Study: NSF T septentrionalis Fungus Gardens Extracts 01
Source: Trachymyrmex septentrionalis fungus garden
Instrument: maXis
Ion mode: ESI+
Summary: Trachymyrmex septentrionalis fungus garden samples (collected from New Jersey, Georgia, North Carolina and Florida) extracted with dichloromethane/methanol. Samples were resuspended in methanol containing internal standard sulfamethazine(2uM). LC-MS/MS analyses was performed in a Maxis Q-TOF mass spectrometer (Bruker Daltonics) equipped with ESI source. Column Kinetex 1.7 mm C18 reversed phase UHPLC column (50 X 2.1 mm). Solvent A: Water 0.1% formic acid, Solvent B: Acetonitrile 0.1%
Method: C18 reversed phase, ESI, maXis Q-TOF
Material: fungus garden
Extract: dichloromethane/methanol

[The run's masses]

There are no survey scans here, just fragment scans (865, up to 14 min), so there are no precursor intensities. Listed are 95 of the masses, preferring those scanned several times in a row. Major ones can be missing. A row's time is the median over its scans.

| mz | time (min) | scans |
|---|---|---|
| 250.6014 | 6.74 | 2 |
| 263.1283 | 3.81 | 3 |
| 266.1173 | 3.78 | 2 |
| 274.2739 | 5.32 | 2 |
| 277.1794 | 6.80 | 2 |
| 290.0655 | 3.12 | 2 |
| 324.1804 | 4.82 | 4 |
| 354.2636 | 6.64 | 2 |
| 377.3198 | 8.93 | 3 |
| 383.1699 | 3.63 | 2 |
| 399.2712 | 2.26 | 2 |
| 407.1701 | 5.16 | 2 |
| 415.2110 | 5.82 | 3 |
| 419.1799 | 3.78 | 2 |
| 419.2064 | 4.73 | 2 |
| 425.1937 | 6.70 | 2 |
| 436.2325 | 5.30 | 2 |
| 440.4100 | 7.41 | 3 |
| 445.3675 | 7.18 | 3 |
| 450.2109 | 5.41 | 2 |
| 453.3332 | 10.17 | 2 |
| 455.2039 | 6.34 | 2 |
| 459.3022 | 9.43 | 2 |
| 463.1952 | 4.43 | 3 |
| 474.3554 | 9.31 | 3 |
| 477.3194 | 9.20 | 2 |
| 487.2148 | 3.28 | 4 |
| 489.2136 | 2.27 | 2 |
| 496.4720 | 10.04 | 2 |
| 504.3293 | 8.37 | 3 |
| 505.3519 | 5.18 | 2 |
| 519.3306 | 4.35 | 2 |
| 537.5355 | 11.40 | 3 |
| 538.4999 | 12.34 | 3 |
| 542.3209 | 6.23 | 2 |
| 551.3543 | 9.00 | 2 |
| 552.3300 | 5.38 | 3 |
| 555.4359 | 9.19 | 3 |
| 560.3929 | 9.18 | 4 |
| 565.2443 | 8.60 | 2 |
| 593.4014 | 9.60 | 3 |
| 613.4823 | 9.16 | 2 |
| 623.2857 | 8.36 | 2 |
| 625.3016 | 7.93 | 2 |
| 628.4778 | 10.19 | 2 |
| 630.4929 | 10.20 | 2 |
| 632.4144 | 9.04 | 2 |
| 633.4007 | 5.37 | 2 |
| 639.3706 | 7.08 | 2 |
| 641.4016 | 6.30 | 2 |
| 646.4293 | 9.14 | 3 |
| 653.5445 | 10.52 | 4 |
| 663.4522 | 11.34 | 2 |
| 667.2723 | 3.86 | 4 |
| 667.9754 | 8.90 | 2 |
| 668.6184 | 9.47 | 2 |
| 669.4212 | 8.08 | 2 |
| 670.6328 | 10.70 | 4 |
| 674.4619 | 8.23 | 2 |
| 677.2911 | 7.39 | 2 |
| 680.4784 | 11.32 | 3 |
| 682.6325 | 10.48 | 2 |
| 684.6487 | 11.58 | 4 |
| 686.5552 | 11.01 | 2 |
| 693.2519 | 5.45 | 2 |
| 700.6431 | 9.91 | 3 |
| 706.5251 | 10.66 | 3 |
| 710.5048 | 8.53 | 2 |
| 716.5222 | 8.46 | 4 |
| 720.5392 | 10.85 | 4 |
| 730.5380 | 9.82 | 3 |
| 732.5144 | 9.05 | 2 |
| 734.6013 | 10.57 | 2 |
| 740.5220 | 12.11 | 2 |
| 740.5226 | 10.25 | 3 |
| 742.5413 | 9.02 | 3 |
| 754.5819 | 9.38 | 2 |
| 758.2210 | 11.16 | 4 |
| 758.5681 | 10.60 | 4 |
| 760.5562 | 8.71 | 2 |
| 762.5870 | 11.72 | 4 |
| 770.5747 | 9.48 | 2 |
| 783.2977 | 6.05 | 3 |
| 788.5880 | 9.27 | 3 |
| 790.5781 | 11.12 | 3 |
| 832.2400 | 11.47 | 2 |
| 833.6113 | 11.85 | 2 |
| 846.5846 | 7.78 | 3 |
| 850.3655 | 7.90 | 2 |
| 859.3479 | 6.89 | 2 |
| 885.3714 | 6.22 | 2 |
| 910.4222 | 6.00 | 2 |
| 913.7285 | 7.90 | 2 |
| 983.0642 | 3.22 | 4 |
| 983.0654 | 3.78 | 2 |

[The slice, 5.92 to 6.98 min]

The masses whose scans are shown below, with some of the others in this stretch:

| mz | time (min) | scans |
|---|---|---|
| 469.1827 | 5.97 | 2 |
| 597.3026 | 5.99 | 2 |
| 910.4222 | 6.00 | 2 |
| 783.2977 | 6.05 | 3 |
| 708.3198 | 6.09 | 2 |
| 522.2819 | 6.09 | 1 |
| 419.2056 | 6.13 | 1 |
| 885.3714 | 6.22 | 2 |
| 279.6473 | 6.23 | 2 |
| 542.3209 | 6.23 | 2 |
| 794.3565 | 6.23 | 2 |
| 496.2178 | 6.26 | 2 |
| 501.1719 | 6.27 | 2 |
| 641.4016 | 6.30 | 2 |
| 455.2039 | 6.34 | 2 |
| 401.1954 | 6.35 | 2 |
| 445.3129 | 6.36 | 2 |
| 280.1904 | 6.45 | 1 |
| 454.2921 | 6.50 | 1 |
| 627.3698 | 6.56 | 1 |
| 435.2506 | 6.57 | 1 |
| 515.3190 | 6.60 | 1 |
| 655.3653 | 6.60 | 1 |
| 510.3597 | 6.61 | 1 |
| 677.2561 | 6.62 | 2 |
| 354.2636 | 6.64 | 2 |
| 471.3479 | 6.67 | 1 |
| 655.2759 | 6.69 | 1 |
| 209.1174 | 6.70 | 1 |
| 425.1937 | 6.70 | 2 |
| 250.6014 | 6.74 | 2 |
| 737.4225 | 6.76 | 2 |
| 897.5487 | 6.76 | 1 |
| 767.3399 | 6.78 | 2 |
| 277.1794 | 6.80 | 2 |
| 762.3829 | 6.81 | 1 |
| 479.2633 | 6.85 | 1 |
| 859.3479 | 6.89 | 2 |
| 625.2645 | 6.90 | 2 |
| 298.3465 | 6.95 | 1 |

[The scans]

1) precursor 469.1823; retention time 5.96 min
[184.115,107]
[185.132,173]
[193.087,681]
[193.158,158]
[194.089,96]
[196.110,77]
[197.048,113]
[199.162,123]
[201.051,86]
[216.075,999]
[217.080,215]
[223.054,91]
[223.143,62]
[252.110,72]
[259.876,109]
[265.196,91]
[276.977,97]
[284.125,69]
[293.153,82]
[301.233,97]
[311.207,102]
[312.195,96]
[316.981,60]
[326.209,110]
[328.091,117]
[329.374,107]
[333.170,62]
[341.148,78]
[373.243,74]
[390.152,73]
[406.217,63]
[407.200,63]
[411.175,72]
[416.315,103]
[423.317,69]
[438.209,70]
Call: Ion formula probably C24H30NaO8+.

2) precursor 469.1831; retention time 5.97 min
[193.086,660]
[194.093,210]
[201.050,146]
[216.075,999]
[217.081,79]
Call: C24H30NaO8+; most likely C24H30O8 as [M+Na]+. No structure assigned.
Peaks: 193.086 C11H13O3+; 194.093 C11H14O3+•; 216.075 C11H13NaO3+•

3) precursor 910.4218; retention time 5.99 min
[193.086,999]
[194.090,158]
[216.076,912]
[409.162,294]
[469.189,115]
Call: Elutes with scan 2, and together they fit one molecule, C24H30O8, as [M+Na]+ there and [2M+NH4]+ here. The ion is then C48H64NO16+.

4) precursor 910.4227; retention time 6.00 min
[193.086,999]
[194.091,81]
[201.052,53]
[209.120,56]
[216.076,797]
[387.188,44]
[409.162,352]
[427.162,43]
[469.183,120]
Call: Elutes with scan 2, and the two masses fit one molecule, C24H30O8, as [M+Na]+ there and [2M+NH4]+ here. The ion is then C48H64NO16+.
Peaks: 193.086 C11H13O3+; 409.162 C24H25O6+

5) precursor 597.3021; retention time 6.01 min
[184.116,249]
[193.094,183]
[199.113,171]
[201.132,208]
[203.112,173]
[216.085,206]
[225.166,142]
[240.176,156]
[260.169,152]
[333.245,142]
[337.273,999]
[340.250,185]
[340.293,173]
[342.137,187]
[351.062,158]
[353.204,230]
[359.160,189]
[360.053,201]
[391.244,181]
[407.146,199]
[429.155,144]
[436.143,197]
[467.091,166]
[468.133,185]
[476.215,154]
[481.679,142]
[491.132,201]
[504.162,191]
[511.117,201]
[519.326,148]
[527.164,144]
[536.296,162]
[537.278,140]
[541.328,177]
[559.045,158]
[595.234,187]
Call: Ion formula probably C27H50O12P+. A better scan would help confirm this. Some main peaks are unassigned, so the spectrum may be mixed.

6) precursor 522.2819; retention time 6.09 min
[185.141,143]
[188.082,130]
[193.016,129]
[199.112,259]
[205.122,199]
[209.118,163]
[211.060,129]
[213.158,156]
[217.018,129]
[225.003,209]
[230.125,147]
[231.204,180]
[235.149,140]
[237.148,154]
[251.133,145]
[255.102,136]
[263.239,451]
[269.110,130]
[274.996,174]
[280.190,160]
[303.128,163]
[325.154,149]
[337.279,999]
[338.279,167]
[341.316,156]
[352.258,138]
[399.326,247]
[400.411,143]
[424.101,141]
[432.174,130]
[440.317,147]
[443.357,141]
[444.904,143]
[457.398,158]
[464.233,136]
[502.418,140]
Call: Ion formula probably C24H45NO9P+. A better scan would help confirm this.

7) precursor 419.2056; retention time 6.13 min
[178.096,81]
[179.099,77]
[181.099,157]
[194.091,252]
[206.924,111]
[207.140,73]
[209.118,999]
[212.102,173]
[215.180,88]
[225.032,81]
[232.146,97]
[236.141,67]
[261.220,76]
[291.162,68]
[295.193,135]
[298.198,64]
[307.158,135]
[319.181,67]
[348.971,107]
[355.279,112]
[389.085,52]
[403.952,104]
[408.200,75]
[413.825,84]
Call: Ion formula probably C23H31O7+.

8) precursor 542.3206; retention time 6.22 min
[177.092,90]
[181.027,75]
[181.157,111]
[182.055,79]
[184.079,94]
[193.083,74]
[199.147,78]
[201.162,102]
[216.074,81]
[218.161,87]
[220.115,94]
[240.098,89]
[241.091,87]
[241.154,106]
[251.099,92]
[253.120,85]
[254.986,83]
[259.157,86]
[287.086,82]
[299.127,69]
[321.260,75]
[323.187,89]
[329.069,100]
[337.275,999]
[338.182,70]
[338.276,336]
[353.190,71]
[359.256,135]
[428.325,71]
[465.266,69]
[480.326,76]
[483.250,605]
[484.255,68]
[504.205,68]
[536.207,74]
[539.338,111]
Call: C26H50NNaO7P+; most likely C26H50NO7P as [M+Na]+. No structure assigned.

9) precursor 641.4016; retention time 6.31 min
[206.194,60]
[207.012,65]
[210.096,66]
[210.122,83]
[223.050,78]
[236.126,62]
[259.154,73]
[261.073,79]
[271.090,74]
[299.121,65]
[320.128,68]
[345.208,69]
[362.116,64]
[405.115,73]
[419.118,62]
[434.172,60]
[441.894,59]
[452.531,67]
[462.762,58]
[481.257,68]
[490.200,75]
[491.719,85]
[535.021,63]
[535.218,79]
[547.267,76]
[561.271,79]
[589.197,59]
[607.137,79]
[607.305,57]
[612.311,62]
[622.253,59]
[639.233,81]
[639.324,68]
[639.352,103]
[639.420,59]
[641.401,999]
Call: The ion is C36H58NaO8+. A better scan would help confirm this.

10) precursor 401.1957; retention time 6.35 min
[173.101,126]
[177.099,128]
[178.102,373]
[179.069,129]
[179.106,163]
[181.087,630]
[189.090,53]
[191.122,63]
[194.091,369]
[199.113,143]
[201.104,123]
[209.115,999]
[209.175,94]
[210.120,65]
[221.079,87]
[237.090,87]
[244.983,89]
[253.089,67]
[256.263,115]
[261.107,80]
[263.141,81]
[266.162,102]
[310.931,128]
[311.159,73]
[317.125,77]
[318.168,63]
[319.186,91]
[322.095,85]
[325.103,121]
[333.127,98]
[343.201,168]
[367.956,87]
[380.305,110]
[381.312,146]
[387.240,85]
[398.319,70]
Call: The ion is C23H29O6+.

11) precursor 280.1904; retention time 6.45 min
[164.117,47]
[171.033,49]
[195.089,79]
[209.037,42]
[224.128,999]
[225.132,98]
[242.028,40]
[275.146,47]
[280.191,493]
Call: C16H26NO3+; most likely C16H25NO3 as [M+H]+. No structure assigned. A better scan would help confirm this.
Peaks: 224.128 C12H18NO3+; 280.191 C16H26NO3+ precursor

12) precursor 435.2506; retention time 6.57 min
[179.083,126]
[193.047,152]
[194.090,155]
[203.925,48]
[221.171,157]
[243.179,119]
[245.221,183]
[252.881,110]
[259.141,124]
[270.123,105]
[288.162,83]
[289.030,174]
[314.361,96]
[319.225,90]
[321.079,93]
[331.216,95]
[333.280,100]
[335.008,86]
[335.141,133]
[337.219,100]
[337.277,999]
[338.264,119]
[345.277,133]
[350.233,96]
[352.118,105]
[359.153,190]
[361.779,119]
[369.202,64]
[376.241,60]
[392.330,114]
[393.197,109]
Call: Ion formula probably C21H40O7P+. Some main peaks are unassigned, so the spectrum may be mixed.

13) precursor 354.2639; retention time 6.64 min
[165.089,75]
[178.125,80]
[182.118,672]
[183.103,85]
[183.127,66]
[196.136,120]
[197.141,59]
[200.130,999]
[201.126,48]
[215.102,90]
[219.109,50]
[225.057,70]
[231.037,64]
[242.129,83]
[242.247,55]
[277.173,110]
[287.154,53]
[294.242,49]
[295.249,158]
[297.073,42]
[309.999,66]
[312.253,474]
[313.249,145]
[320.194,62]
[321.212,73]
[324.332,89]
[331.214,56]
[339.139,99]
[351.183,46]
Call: Ion formula probably C20H36NO4+. A better scan would help confirm this.

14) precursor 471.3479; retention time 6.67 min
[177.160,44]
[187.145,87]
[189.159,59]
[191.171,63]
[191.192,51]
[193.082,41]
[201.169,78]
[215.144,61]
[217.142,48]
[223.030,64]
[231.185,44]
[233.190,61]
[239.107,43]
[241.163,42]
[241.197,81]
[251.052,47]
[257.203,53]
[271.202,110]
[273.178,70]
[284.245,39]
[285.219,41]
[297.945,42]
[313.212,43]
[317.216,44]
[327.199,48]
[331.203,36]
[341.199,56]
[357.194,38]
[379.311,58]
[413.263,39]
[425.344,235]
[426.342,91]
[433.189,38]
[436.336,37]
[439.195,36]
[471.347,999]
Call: The ion is C30H47O4+. A better scan would help confirm this.

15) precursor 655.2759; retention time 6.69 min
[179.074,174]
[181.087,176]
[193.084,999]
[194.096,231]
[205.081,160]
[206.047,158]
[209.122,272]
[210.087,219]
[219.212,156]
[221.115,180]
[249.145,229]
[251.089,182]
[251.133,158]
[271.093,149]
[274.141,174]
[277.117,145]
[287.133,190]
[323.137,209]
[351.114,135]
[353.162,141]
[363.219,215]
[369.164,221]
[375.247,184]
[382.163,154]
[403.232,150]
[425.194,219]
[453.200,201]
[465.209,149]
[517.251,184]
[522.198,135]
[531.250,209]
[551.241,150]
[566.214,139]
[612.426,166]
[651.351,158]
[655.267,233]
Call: Ion formula probably C36H39N4O8+.
Peaks: 181.087 C10H13O3+; 193.084 C9H11N3O2+•; 194.096 C14H12N+; 205.081 C7H13N2O5+; 210.087 C9H12N3O3+; 221.115 C11H15N3O2+•; 249.145 C10H21N2O5+; 251.089 C11H13N3O4+•; 271.093 C11H15N2O6+; 277.117 C14H17N2O4+; 287.133 C11H19N4O5+; 323.137 C16H21NO6+•; 351.114 C23H15N2O2+; 522.198 C28H30N2O8+•; 531.250 C31H35N2O6+; 566.214 C34H32NO7+

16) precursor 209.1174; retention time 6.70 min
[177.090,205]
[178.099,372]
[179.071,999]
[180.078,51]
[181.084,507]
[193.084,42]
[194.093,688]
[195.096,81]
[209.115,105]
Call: Tentatively alpha-Asarone, CC=Cc1cc(OC)c(OC)cc1OC (C12H16O3, [M+H]+).
Ranked candidates for C12H16O3 [M+H]+: alpha-Asarone, CC=Cc1cc(OC)c(OC)cc1OC: 52%; Isoelemicin, CC=Cc1cc(OC)c(OC)c(OC)c1: 26%; 1,2,3-trimethoxy-4-[(E)-prop-1-enyl]benzene, CC=Cc1ccc(OC)c(OC)c1OC: 8%; none of these: 14%
Peaks: 178.099 C11H14O2+•; 179.071 C10H11O3+; 194.093 C11H14O3+•; 209.115 C12H17O3+ precursor

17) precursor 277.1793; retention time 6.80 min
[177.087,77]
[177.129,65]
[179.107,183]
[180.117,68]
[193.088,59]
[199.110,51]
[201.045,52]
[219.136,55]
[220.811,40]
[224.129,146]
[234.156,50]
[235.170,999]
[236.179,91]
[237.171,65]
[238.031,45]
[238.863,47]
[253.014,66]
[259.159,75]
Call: The ion is C17H25O3+. A better scan would help confirm this.

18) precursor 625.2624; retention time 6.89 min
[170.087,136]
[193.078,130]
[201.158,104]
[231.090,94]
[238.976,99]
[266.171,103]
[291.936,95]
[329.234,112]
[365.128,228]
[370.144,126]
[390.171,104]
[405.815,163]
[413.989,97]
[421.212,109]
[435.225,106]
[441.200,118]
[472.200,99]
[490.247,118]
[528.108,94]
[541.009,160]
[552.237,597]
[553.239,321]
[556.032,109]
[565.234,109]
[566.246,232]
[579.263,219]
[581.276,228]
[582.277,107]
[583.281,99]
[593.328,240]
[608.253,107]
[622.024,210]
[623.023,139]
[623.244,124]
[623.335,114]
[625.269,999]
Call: Ion formula probably C35H37N4O7+. A better scan would help confirm this.

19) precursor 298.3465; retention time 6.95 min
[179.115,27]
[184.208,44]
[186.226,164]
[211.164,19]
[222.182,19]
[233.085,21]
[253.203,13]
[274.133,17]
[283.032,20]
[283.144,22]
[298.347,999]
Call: Ion formula probably C20H44N+.

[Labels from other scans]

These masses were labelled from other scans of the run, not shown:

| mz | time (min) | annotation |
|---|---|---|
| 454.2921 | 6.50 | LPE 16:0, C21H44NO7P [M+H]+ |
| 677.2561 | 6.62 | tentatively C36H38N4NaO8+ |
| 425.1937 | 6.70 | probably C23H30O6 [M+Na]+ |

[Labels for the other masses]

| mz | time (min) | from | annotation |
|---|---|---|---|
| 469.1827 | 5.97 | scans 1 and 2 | probably C24H30O8 [M+Na]+ |
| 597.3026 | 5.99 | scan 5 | tentatively C27H50O12P+ (the spectrum may be mixed) |
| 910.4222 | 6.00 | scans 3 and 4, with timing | probably [2M+NH4]+ of the molecule that gives 469.1827 (C24H30O8) |
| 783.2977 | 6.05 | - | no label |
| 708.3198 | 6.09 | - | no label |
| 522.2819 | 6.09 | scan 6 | tentatively C24H45NO9P+ |
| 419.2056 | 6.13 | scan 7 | tentatively C23H31O7+ |
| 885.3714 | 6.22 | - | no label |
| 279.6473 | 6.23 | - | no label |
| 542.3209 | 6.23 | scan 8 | probably C26H50NO7P [M+Na]+ |
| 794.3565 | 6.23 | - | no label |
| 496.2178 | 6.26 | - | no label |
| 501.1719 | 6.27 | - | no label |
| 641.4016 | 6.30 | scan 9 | probably C36H58NaO8+ |
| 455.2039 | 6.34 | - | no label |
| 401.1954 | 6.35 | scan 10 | probably C23H29O6+ |
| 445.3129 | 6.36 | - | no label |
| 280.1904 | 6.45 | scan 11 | probably C16H25NO3 [M+H]+ |
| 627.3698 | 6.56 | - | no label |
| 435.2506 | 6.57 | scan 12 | tentatively C21H40O7P+ (the spectrum may be mixed) |
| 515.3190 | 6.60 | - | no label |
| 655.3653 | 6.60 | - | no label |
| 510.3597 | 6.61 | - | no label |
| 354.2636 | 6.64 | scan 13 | tentatively C20H36NO4+ |
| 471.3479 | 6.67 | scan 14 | probably C30H47O4+ |
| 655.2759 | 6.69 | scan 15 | tentatively C36H39N4O8+ |
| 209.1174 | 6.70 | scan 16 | tentatively alpha-Asarone, C12H16O3 [M+H]+ |
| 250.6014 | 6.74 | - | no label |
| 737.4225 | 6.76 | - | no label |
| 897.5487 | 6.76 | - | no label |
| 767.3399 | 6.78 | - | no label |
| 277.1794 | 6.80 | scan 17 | probably C17H25O3+ |
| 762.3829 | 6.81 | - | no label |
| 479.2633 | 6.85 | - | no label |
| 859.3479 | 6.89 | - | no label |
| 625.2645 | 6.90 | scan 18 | tentatively C35H37N4O7+ |
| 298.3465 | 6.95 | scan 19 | tentatively C20H44N+ |

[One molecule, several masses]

- At 5.97 min, 2 masses probably come from one molecule, C24H30O8: 469.1827 [M+Na]+ and 910.4222 [2M+NH4]+.